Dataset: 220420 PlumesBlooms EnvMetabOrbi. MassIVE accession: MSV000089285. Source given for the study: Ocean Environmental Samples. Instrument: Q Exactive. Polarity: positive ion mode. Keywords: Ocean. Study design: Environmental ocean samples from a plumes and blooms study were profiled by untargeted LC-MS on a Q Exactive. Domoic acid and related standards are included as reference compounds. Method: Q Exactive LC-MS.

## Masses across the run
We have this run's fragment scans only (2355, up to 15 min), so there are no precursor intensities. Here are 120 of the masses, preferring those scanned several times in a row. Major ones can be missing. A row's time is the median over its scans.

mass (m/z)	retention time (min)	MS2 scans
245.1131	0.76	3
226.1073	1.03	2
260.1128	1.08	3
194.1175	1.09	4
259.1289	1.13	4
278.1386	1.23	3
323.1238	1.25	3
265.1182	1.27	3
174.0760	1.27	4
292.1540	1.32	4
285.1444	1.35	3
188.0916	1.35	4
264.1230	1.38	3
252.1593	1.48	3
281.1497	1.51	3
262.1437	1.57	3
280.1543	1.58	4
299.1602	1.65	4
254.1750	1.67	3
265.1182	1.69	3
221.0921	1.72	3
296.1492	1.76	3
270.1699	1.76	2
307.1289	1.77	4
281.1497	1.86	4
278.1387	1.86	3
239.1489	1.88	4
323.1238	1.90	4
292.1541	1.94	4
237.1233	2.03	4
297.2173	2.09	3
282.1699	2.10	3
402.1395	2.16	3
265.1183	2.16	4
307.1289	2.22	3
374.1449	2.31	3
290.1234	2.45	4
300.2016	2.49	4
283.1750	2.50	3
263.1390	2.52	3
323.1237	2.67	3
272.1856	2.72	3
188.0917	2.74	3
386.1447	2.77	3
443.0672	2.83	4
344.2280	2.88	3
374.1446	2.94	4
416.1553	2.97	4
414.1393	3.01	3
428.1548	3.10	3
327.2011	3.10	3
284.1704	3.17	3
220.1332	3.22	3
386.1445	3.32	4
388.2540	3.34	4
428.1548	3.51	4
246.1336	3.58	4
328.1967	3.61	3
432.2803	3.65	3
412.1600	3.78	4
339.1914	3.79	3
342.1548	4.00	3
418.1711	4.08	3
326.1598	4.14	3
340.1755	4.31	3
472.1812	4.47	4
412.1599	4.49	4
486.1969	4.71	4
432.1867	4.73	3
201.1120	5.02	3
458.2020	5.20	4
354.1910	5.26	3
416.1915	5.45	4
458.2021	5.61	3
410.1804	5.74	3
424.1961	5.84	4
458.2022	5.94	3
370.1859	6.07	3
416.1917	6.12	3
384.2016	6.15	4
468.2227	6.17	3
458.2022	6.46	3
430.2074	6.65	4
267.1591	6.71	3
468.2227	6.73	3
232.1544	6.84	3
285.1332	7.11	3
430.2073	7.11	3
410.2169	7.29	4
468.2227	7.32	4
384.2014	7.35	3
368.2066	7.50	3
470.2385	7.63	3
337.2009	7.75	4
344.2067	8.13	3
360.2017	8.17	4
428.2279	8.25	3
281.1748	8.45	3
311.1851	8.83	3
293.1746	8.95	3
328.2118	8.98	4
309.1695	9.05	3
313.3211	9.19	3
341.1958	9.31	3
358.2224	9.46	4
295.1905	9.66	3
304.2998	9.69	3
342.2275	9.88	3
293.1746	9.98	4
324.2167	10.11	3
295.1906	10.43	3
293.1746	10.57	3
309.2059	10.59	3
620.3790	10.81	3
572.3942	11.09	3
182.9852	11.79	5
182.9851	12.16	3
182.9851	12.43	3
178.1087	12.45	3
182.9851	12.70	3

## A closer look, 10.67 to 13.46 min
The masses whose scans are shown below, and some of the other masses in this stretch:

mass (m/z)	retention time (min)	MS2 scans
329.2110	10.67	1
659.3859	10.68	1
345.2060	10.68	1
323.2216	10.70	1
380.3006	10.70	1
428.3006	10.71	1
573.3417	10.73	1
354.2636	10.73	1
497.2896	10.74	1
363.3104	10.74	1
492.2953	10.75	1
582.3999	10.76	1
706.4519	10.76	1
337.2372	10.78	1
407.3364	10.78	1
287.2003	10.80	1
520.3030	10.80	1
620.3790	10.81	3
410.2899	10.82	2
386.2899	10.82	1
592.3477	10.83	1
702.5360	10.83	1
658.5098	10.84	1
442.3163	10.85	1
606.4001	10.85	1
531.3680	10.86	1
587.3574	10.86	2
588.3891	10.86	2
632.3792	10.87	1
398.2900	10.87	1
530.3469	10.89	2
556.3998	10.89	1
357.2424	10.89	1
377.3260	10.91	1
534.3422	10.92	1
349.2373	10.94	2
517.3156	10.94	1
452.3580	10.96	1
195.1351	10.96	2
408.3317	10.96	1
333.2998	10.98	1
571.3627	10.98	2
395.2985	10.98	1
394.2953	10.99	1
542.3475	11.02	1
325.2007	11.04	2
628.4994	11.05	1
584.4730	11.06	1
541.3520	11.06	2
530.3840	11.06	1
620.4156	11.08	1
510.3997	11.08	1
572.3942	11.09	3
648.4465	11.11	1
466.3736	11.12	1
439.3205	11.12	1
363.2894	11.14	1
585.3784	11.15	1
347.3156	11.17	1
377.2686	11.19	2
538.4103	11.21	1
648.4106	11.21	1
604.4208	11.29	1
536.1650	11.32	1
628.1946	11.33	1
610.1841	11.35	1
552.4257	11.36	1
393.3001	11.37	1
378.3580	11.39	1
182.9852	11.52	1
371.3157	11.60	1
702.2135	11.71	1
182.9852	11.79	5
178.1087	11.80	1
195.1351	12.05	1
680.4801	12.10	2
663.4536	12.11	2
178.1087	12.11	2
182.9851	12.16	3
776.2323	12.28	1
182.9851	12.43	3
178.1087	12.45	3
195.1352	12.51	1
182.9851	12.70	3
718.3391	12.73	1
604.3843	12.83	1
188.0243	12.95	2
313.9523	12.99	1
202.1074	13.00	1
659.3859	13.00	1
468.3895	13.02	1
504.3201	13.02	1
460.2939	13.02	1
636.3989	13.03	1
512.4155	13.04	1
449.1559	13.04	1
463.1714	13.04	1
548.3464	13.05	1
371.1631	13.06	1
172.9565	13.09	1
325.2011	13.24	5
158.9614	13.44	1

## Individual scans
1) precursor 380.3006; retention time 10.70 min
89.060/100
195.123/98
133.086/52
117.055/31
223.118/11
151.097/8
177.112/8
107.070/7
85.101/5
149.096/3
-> C19H42NO6+; most likely C19H38O6 as [M+NH4]+. No structure assigned.
Annotated peaks: 223.118: C9H19O6+ (C10H23N lost); 195.123: C8H19O5+ (C11H23NO lost); 177.112: C8H17O4+; 151.097: C6H15O4+; 133.086: C6H13O3+; 117.055: C5H9O3+; 107.070: C4H11O3+; 89.060: C4H9O2+; 85.101: C6H13+
Chance of each structure for C19H38O6 [M+NH4]+: methyl 2-[2-[2-(2-decoxyethoxy)ethoxy]ethoxy]acetate, CCCCCCCCCCOCCOCCOCCOCC(=O)OC, p=0.46; other, p=0.54

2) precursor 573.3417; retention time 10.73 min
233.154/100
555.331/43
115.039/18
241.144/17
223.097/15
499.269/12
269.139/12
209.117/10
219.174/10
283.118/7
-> Best ion formula, uncertain: C33H49O8+.
Annotated peaks: 555.331: C33H47O7+ (H2O lost); 499.269: C29H39O7+ (C4H10O lost); 283.118: C14H19O6+; 269.139: C14H21O5+; 241.144: C13H21O4+; 233.154: C15H21O2+; 223.097: C12H15O4+; 219.174: C15H23O+; 209.117: C12H17O3+; 115.039: C5H7O3+

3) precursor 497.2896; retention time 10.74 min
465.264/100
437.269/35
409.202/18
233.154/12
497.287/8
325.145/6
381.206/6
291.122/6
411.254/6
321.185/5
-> Composition C30H41O6+; not identified further.
Annotated peaks: 497.287: precursor; 465.264: C29H37O5+ (CH4O lost); 437.269: C28H37O4+ (C2H4O2 lost); 409.202: C25H29O5+ (C5H12O lost); 381.206: C24H29O4+ (C6H12O2 lost); 325.145: C20H21O4+ (C10H20O2 lost); 321.185: C22H25O2+ (C8H16O4 lost); 291.122: C16H19O5+; 233.154: C15H21O2+

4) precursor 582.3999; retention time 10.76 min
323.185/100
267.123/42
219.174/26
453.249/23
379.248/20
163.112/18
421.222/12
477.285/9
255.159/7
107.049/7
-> C32H56NO8+; most likely C32H52O8 as [M+NH4]+. No structure assigned.
Annotated peaks: 453.249: C24H37O8+ (C8H19N lost); 379.248: C22H35O5+; 323.185: C18H27O5+; 267.123: C14H19O5+; 255.159: C14H23O4+; 219.174: C15H23O+; 163.112: C11H15O+; 107.049: C7H7O+

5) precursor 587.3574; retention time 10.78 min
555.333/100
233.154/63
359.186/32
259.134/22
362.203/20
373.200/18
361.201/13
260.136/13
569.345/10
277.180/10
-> Best ion formula, uncertain: C32H52NaO8+. This ion alone may not settle the call.
Annotated peaks: 569.345: C32H50NaO7+ (H2O lost); 373.200: C22H29O5+; 361.201: C21H29O5+; 359.186: C21H27O5+; 277.180: C17H25O3+; 259.134: C16H19O3+; 233.154: C15H21O2+

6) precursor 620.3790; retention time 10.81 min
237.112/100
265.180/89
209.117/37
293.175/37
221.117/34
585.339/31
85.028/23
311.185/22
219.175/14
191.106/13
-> Best ion formula, uncertain: C34H54NO9+.
Annotated peaks: 311.185: C17H27O5+; 293.175: C17H25O4+; 265.180: C16H25O3+; 237.112: C13H17O4+; 221.117: C13H17O3+; 219.175: C15H23O+; 209.117: C12H17O3+; 191.106: C12H15O2+; 85.028: C4H5O2+

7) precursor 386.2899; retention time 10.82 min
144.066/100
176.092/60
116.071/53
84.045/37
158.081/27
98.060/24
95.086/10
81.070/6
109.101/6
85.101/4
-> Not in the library, but it fragments like aminoadipic-acid-C14:0 (CCCCCCCCCCCCCC(=O)NC(CCCC(=O)O)C(=O)O) offset by +14.0157 = +CH2. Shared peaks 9, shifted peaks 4. So [M+H]+ of C21H39NO5. Probably one more CH2 (methylated form or homolog); the site is not known.
Annotated peaks: 176.092: C7H14NO4+; 158.081: C7H12NO3+; 144.066: C6H10NO3+; 116.071: C5H10NO2+; 109.101: C8H13+; 98.060: C5H8NO+; 95.086: C7H11+; 85.101: C6H13+; 84.045: C4H6NO+; 81.070: C6H9+

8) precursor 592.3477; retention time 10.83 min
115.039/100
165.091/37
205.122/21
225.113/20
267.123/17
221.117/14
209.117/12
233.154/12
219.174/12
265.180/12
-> Best ion formula, uncertain: C32H50NO9+.
Annotated peaks: 267.123: C14H19O5+; 265.180: C16H25O3+; 233.154: C15H21O2+; 225.113: C12H17O4+; 221.117: C13H17O3+; 219.174: C15H23O+; 209.117: C12H17O3+; 205.122: C13H17O2+; 165.091: C10H13O2+; 115.039: C5H7O3+

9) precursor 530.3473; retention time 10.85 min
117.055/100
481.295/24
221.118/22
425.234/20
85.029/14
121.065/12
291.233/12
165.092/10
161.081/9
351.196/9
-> Best ion formula, uncertain: C31H48NO6+.
Annotated peaks: 481.295: C30H41O5+; 221.118: C13H17O3+; 165.092: C10H13O2+; 161.081: C7H13O4+; 121.065: C8H9O+; 117.055: C5H9O3+; 85.029: C4H5O2+

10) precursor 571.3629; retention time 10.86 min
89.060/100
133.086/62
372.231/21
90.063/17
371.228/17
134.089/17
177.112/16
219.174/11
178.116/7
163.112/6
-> C34H51O7+; most likely C34H50O7 as [M+H]+. No structure assigned.
Annotated peaks: 219.174: C15H23O+; 163.112: C11H15O+

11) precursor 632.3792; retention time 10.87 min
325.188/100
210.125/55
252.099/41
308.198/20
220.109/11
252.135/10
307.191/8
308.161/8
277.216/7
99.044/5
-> Formula candidates: C35H54NO9+, score 0.72. Assuming C35H54NO9+: peaks explained: 307.191 C18H27O4+, 277.216 C18H29O2+, 99.044 C5H7O2+. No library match.

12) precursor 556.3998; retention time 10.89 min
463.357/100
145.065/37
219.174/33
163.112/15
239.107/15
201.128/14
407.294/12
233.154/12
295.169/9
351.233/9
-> C34H54NO5+; most likely C34H50O5 as [M+NH4]+. No structure assigned.
Annotated peaks: 463.357: C32H47O2+ (C2H7NO3 lost); 407.294: C28H39O2+ (C6H15NO3 lost); 351.233: C24H31O2+; 295.169: C20H23O2+; 239.107: C16H15O2+; 233.154: C15H21O2+; 219.174: C15H23O+; 201.128: C14H17O+; 163.112: C11H15O+; 145.065: C10H9O+

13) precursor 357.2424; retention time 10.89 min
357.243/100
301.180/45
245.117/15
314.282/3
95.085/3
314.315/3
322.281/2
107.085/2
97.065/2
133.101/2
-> Composition C23H33O3+; not identified further.
Annotated peaks: 357.243: precursor; 301.180: C19H25O3+ (C4H8 lost); 245.117: C15H17O3+ (C8H16 lost); 107.085: C8H11+; 95.085: C7H11+

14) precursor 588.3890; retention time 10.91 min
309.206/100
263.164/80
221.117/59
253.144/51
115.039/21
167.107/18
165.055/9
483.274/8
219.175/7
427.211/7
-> C34H54NO7+; most likely C34H50O7 as [M+NH4]+. No structure assigned.
Annotated peaks: 309.206: C18H29O4+; 263.164: C16H23O3+; 253.144: C14H21O4+; 221.117: C13H17O3+; 219.175: C15H23O+; 167.107: C10H15O2+; 165.055: C9H9O3+; 115.039: C5H7O3+

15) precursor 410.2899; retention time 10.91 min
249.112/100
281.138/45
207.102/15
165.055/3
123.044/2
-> Best ion formula, uncertain: C23H40NO5+. A better scan would help confirm this. Some main peaks are unassigned, so the spectrum may be mixed.

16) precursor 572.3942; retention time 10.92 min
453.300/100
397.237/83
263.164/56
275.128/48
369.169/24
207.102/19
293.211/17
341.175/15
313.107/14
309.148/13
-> C34H54NO6+; most likely C34H50O6 as [M+NH4]+. No structure assigned.
Annotated peaks: 453.300: C29H41O4+ (C5H13NO2 lost); 397.237: C25H33O4+ (C9H21NO2 lost); 341.175: C21H25O4+; 313.107: C18H17O5+; 309.148: C20H21O3+; 293.211: C18H29O3+; 275.128: C16H19O4+; 263.164: C16H23O3+; 207.102: C12H15O3+

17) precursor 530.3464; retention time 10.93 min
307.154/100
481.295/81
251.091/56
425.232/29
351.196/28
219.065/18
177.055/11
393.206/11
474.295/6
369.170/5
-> Best ion formula, uncertain: C29H49NNaO6+. This ion alone may not settle the call.
Annotated peaks: 307.154: C17H23O5+; 251.091: C13H15O5+; 219.065: C12H11O4+; 177.055: C10H9O3+

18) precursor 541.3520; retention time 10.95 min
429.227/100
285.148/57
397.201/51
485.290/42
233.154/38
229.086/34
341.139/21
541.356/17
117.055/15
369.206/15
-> C33H49O6+; most likely C33H48O6 as [M+H]+. No structure assigned.
Annotated peaks: 541.356: precursor; 485.290: C29H41O6+ (C4H8 lost); 429.227: C25H33O6+ (C8H16 lost); 397.201: C24H29O5+ (C9H20O lost); 369.206: C23H29O4+ (C10H20O2 lost); 341.139: C20H21O5+; 285.148: C18H21O3+; 233.154: C15H21O2+; 229.086: C14H13O3+; 117.055: C5H9O3+

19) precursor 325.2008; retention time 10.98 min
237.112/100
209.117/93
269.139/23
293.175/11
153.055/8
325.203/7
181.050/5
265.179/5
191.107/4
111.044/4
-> C18H29O5+; most likely C18H28O5 as [M+H]+. No structure assigned.
Annotated peaks: 325.203: precursor; 293.175: C17H25O4+ (CH4O lost); 269.139: C14H21O5+ (C4H8 lost); 265.179: C16H25O3+ (C2H4O2 lost); 237.112: C13H17O4+ (C5H12O lost); 209.117: C12H17O3+ (C6H12O2 lost); 191.107: C12H15O2+ (C6H14O3 lost); 181.050: C9H9O4+ (C9H20O lost); 153.055: C8H9O3+ (C10H20O2 lost)

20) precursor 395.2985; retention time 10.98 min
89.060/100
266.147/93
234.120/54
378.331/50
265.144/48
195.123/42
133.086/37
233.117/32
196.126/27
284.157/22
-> Best ion formula, uncertain: C23H40NO4+. What was isolated is the M+1 isotope of that ion.

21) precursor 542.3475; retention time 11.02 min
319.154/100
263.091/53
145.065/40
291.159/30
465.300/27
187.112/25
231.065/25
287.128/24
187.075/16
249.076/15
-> Composition C32H48NO6+; not identified further.
Annotated peaks: 465.300: C30H41O4+ (C2H7NO2 lost); 319.154: C18H23O5+; 291.159: C17H23O4+; 287.128: C17H19O4+; 263.091: C14H15O5+; 249.076: C13H13O5+; 231.065: C13H11O4+; 187.112: C13H15O+; 187.075: C12H11O2+; 145.065: C10H9O+

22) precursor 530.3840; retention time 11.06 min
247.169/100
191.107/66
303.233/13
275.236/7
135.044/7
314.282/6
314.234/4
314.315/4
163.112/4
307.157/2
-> Composition C32H52NO5+; not identified further.
Annotated peaks: 314.234: C17H32NO4+; 303.233: C20H31O2+; 275.236: C19H31O+; 247.169: C16H23O2+; 191.107: C12H15O2+; 135.044: C8H7O2+

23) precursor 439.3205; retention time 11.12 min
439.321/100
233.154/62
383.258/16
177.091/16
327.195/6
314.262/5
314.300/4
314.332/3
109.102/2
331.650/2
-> C29H43O3+; most likely C29H42O3 as [M+H]+. No structure assigned.
Annotated peaks: 439.321: precursor; 383.258: C25H35O3+ (C4H8 lost); 327.195: C21H27O3+ (C8H16 lost); 233.154: C15H21O2+; 177.091: C11H13O2+

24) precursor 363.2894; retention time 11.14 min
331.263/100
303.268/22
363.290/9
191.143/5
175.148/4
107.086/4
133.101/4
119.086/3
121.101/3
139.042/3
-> Composition C23H39O3+; not identified further.
Annotated peaks: 363.290: precursor; 331.263: C22H35O2+ (CH4O lost); 303.268: C21H35O+ (C2H4O2 lost); 191.143: C13H19O+ (C10H20O2 lost)

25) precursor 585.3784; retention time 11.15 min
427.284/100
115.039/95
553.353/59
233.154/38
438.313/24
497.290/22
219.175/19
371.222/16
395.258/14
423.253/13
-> C35H53O7+; most likely C35H52O7 as [M+H]+. No structure assigned.
Annotated peaks: 553.353: C34H49O6+ (CH4O lost); 497.290: C30H41O6+ (C5H12O lost); 438.313: C29H42O3+•; 427.284: C27H39O4+ (C8H14O3 lost); 423.253: C27H35O4+ (C8H18O3 lost); 395.258: C26H35O3+ (C9H18O4 lost); 371.222: C23H31O4+; 233.154: C15H21O2+; 219.175: C15H23O+; 115.039: C5H7O3+

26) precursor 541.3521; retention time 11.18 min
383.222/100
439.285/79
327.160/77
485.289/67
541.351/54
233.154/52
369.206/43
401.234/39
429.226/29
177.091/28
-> C33H49O6+; most likely C33H48O6 as [M+H]+. No structure assigned.
Annotated peaks: 541.351: precursor; 485.289: C29H41O6+ (C4H8 lost); 439.285: C28H39O4+ (C5H10O2 lost); 429.226: C25H33O6+ (C8H16 lost); 383.222: C24H31O4+ (C9H18O2 lost); 369.206: C23H29O4+ (C10H20O2 lost); 327.160: C20H23O4+; 233.154: C15H21O2+; 177.091: C11H13O2+

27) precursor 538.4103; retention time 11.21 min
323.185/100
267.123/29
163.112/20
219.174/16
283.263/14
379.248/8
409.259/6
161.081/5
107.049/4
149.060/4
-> Formula only (level 4): ion C31H56NO6+; adduct uncertain.
Annotated peaks: 409.259: C23H37O6+ (C8H19N lost); 379.248: C22H35O5+ (C9H21NO lost); 323.185: C18H27O5+; 283.263: C18H35O2+; 267.123: C14H19O5+; 219.174: C15H23O+; 163.112: C11H15O+; 161.081: C7H13O4+; 107.049: C7H7O+

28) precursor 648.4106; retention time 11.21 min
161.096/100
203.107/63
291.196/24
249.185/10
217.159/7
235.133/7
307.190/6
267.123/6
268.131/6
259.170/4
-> Formula candidates: C36H58NO9+, score 0.72. Assuming C36H58NO9+: peaks explained: 307.190 C18H27O4+, 291.196 C18H27O3+, 267.123 C14H19O5+, 259.170 C17H23O2+, 249.185 C16H25O2+, 235.133 C14H19O3+, 217.159 C15H21O+, 203.107 C13H15O2+, 161.096 C11H13O+. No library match.

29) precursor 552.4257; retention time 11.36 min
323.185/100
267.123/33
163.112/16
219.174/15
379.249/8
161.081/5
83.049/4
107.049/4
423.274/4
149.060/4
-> The ion is best explained as C32H58NO6+.
Annotated peaks: 423.274: C24H39O6+ (C8H19N lost); 379.249: C22H35O5+ (C10H23NO lost); 323.185: C18H27O5+; 267.123: C14H19O5+; 219.174: C15H23O+; 163.112: C11H15O+; 161.081: C7H13O4+; 149.060: C9H9O2+; 107.049: C7H7O+; 83.049: C5H7O+

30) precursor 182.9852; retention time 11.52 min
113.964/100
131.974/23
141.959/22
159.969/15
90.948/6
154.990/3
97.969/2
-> Likely inorganic or metal-containing ion.

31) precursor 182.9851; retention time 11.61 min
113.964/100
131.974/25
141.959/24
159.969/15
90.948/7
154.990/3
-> Likely inorganic or metal-containing ion.

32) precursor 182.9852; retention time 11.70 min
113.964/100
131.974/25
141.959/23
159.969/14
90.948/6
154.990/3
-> Likely inorganic or metal-containing ion.

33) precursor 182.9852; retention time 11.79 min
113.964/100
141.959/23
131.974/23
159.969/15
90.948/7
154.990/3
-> Likely inorganic or metal-containing ion.

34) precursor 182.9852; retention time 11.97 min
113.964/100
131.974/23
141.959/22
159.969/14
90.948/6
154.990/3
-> Likely inorganic or metal-containing ion.

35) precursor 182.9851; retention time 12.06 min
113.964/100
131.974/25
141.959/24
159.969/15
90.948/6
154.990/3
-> Likely inorganic or metal-containing ion.

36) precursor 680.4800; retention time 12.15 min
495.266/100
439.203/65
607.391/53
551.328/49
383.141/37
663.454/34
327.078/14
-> Likely Tris(2,4-di-tert-butylphenyl)phosphate, CC(C)(C)c1ccc(OP(=O)(Oc2ccc(C(C)(C)C)cc2C(C)(C)C)Oc2ccc(C(C)(C)C)cc2C(C)(C)C)c(C(C)(C)C)c1 (C42H63O4P, [M+NH4]+).
Annotated peaks: 663.454: C42H64O4P+ (NH3 lost); 607.391: C38H56O4P+ (C4H11N lost); 551.328: C34H48O4P+ (C8H19N lost); 495.266: C30H40O4P+ (C12H27N lost); 439.203: C26H32O4P+; 383.141: C22H24O4P+; 327.078: C18H16O4P+
Chance of each structure for C42H63O4P [M+NH4]+: Tris(2,4-di-tert-butylphenyl)phosphate, CC(C)(C)c1ccc(OP(=O)(Oc2ccc(C(C)(C)C)cc2C(C)(C)C)Oc2ccc(C(C)(C)C)cc2C(C)(C)C)c(C(C)(C)C)c1, p=0.84; other, p=0.16

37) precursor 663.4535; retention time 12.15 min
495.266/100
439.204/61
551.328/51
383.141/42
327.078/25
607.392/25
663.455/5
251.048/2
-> Elutes with scan 36, and the two masses fit one molecule, C42H63O4P, as [M+NH4]+ there and [M+H]+ here. Likely Tris(2,4-di-tert-butylphenyl)phosphate, CC(C)(C)c1ccc(OP(=O)(Oc2ccc(C(C)(C)C)cc2C(C)(C)C)Oc2ccc(C(C)(C)C)cc2C(C)(C)C)c(C(C)(C)C)c1 (C42H63O4P, [M+H]+).
Annotated peaks: 663.455: precursor; 607.392: C38H56O4P+ (C4H8 lost); 551.328: C34H48O4P+ (C8H16 lost); 495.266: C30H40O4P+ (C12H24 lost); 439.204: C26H32O4P+; 383.141: C22H24O4P+; 327.078: C18H16O4P+
Chance of each structure for C42H63O4P [M+H]+: Tris(2,4-di-tert-butylphenyl)phosphate, CC(C)(C)c1ccc(OP(=O)(Oc2ccc(C(C)(C)C)cc2C(C)(C)C)Oc2ccc(C(C)(C)C)cc2C(C)(C)C)c(C(C)(C)C)c1, p=0.77; tris(3,5-ditert-butylphenyl) phosphate, CC(C)(C)c1cc(OP(=O)(Oc2cc(C(C)(C)C)cc(C(C)(C)C)c2)Oc2cc(C(C)(C)C)cc(C(C)(C)C)c2)cc(C(C)(C)C)c1, p=0.04; other, p=0.19

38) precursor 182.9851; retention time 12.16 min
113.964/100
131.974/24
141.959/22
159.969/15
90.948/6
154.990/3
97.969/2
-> Likely inorganic or metal-containing ion.

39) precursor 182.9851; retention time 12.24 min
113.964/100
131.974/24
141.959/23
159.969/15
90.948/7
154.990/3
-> Likely inorganic or metal-containing ion.

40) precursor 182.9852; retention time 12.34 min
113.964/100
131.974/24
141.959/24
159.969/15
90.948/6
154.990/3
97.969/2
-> Likely inorganic or metal-containing ion.

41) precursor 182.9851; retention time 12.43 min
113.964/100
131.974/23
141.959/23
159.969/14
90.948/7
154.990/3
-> Likely inorganic or metal-containing ion.

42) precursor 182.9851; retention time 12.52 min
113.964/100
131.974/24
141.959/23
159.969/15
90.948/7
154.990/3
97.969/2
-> Likely inorganic or metal-containing ion.

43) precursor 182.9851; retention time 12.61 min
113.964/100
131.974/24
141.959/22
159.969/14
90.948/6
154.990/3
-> Likely inorganic or metal-containing ion.

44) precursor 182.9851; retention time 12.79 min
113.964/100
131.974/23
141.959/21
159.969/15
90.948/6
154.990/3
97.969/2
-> Likely inorganic or metal-containing ion.

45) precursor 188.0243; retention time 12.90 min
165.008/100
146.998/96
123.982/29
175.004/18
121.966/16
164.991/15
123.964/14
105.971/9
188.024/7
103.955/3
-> Probably not a sample metabolite as such: iron adduct ion, FeC5H12N2O2+.

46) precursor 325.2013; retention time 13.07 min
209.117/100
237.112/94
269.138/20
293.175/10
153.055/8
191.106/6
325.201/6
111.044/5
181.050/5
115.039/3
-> C18H29O5+; most likely C18H28O5 as [M+H]+. No structure assigned.
Annotated peaks: 325.201: precursor; 293.175: C17H25O4+ (CH4O lost); 269.138: C14H21O5+ (C4H8 lost); 237.112: C13H17O4+ (C5H12O lost); 209.117: C12H17O3+ (C6H12O2 lost); 191.106: C12H15O2+ (C6H14O3 lost); 181.050: C9H9O4+ (C9H20O lost); 153.055: C8H9O3+ (C10H20O2 lost); 111.044: C6H7O2+

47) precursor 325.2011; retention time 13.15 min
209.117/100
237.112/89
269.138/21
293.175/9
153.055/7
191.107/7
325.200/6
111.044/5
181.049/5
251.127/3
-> C18H29O5+; most likely C18H28O5 as [M+H]+. No structure assigned.
Annotated peaks: 325.200: precursor; 293.175: C17H25O4+ (CH4O lost); 269.138: C14H21O5+ (C4H8 lost); 237.112: C13H17O4+ (C5H12O lost); 209.117: C12H17O3+ (C6H12O2 lost); 191.107: C12H15O2+ (C6H14O3 lost); 181.049: C9H9O4+ (C9H20O lost); 153.055: C8H9O3+ (C10H20O2 lost); 111.044: C6H7O2+

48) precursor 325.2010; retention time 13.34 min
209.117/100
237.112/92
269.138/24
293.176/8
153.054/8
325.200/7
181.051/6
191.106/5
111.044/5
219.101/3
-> C18H29O5+; most likely C18H28O5 as [M+H]+. No structure assigned.
Annotated peaks: 325.200: precursor; 293.176: C17H25O4+ (CH4O lost); 269.138: C14H21O5+ (C4H8 lost); 237.112: C13H17O4+ (C5H12O lost); 209.117: C12H17O3+ (C6H12O2 lost); 191.106: C12H15O2+ (C6H14O3 lost); 181.051: C9H9O4+ (C9H20O lost); 153.054: C8H9O3+ (C10H20O2 lost); 111.044: C6H7O2+

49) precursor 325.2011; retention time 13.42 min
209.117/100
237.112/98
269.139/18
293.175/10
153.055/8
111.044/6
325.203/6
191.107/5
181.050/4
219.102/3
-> C18H29O5+; most likely C18H28O5 as [M+H]+. No structure assigned.
Annotated peaks: 325.203: precursor; 293.175: C17H25O4+ (CH4O lost); 269.139: C14H21O5+ (C4H8 lost); 237.112: C13H17O4+ (C5H12O lost); 209.117: C12H17O3+ (C6H12O2 lost); 191.107: C12H15O2+ (C6H14O3 lost); 181.050: C9H9O4+ (C9H20O lost); 153.055: C8H9O3+ (C10H20O2 lost); 111.044: C6H7O2+

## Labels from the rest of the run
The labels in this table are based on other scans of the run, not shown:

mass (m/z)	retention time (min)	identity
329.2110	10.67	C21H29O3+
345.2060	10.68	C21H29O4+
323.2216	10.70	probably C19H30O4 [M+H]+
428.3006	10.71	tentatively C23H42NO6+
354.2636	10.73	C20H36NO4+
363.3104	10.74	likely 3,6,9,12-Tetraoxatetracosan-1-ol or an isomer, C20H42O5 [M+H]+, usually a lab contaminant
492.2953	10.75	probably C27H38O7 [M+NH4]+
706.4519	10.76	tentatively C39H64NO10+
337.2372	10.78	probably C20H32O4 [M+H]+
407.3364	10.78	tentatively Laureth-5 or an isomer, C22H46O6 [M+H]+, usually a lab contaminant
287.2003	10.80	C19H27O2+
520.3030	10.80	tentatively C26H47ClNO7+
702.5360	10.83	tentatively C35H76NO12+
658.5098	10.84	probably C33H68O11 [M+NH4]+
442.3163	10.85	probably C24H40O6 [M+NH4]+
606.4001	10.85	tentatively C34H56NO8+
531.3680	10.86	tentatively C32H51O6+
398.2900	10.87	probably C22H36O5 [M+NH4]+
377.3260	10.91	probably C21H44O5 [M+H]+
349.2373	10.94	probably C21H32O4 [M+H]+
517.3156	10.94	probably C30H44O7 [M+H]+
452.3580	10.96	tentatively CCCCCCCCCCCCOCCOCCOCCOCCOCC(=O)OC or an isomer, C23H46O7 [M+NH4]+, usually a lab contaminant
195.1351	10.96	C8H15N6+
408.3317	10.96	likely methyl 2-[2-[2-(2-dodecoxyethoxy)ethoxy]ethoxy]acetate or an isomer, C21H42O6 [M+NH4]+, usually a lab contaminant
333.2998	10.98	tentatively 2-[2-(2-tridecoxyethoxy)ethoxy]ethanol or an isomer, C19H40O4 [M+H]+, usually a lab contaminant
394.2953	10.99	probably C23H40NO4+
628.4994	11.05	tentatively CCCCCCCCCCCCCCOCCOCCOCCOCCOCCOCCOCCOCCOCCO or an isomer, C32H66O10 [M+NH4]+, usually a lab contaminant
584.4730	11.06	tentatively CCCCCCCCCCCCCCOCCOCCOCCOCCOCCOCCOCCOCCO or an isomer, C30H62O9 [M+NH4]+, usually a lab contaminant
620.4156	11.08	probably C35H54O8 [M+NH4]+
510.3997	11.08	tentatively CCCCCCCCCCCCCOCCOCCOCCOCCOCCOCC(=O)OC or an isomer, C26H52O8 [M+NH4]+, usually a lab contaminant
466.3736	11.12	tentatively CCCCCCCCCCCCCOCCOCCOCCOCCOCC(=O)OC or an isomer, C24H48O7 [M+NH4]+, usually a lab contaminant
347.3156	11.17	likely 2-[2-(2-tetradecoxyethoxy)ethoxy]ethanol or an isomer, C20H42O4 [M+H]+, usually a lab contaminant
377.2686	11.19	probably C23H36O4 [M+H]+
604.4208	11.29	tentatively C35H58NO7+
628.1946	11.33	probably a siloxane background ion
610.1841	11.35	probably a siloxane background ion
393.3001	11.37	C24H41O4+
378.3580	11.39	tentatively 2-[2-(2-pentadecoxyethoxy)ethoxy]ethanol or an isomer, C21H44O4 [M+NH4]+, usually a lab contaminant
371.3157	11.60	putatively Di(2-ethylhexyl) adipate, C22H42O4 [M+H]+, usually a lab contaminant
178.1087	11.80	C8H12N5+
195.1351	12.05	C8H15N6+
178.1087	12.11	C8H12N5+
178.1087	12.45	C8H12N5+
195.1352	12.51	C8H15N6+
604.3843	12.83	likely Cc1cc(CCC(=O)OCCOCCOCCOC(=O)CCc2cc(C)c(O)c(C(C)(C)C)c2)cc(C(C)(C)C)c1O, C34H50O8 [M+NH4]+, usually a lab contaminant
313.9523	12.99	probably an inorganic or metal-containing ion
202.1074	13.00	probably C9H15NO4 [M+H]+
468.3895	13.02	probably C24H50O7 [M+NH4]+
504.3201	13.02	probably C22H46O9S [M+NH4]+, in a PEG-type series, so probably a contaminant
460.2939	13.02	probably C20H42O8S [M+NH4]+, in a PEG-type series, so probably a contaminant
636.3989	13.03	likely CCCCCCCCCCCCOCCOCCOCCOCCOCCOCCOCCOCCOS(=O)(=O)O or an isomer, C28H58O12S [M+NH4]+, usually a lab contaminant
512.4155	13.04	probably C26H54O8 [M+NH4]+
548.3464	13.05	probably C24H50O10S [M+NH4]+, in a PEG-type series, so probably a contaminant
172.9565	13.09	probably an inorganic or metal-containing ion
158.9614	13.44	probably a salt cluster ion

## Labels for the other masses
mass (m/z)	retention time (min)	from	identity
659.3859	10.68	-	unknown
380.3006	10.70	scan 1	probably C19H38O6 [M+NH4]+
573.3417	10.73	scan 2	tentatively C33H49O8+
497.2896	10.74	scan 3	C30H41O6+
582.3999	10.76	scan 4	probably C32H52O8 [M+NH4]+
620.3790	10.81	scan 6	tentatively C34H54NO9+
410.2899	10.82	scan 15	tentatively C23H40NO5+ (the spectrum may be mixed)
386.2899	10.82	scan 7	probably C21H39NO5 [M+H]+
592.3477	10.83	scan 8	tentatively C32H50NO9+
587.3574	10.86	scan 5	tentatively C32H52NaO8+
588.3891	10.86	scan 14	probably C34H50O7 [M+NH4]+
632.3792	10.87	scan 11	unknown
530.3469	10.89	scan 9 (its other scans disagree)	tentatively C31H48NO6+
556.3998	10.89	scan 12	probably C34H50O5 [M+NH4]+
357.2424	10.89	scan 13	C23H33O3+
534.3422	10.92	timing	probably [M+NH4]+ of the molecule that gives 517.3156 (C30H44O7)
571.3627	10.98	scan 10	probably C34H50O7 [M+H]+
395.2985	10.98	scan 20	perhaps an isotope peak of C23H40NO4+
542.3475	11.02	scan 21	C32H48NO6+
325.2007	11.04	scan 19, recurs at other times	probably C18H28O5 [M+H]+ (perhaps background, or a peak's tail)
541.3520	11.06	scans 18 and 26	probably C33H48O6 [M+H]+
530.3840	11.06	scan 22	C32H52NO5+
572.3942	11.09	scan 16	probably C34H50O6 [M+NH4]+
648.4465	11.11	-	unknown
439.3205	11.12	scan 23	probably C29H42O3 [M+H]+
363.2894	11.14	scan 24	C23H39O3+
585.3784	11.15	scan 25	probably C35H52O7 [M+H]+
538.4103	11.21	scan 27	C31H56NO6+
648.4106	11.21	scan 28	unknown
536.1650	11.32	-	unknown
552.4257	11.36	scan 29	C32H58NO6+
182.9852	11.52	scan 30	probably an inorganic or metal-containing ion
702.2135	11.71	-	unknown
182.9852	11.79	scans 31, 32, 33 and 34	probably an inorganic or metal-containing ion
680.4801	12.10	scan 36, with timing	probably [M+NH4]+ of the molecule that gives 663.4536 (likely Tris(2,4-di-tert-butylphenyl)phosphate), usually a lab contaminant
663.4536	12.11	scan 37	likely Tris(2,4-di-tert-butylphenyl)phosphate, C42H63O4P [M+H]+, usually a lab contaminant
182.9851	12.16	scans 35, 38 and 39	probably an inorganic or metal-containing ion
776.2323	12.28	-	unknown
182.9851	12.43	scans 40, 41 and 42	probably an inorganic or metal-containing ion
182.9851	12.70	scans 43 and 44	probably an inorganic or metal-containing ion
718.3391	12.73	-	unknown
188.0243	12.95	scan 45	probably an iron adduct ion
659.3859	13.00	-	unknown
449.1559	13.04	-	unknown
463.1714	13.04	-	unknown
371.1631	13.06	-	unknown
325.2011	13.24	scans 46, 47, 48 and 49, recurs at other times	probably C18H28O5 [M+H]+ (perhaps background, or a peak's tail)

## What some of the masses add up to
- At 10.94 min, 2 masses probably come from one molecule, C30H44O7: 517.3156 [M+H]+ and 534.3422 [M+NH4]+.
- At 12.11 min, 2 masses probably come from one molecule, likely Tris(2,4-di-tert-butylphenyl)phosphate (C42H63O4P), usually a lab contaminant: 663.4536 [M+H]+ and 680.4801 [M+NH4]+.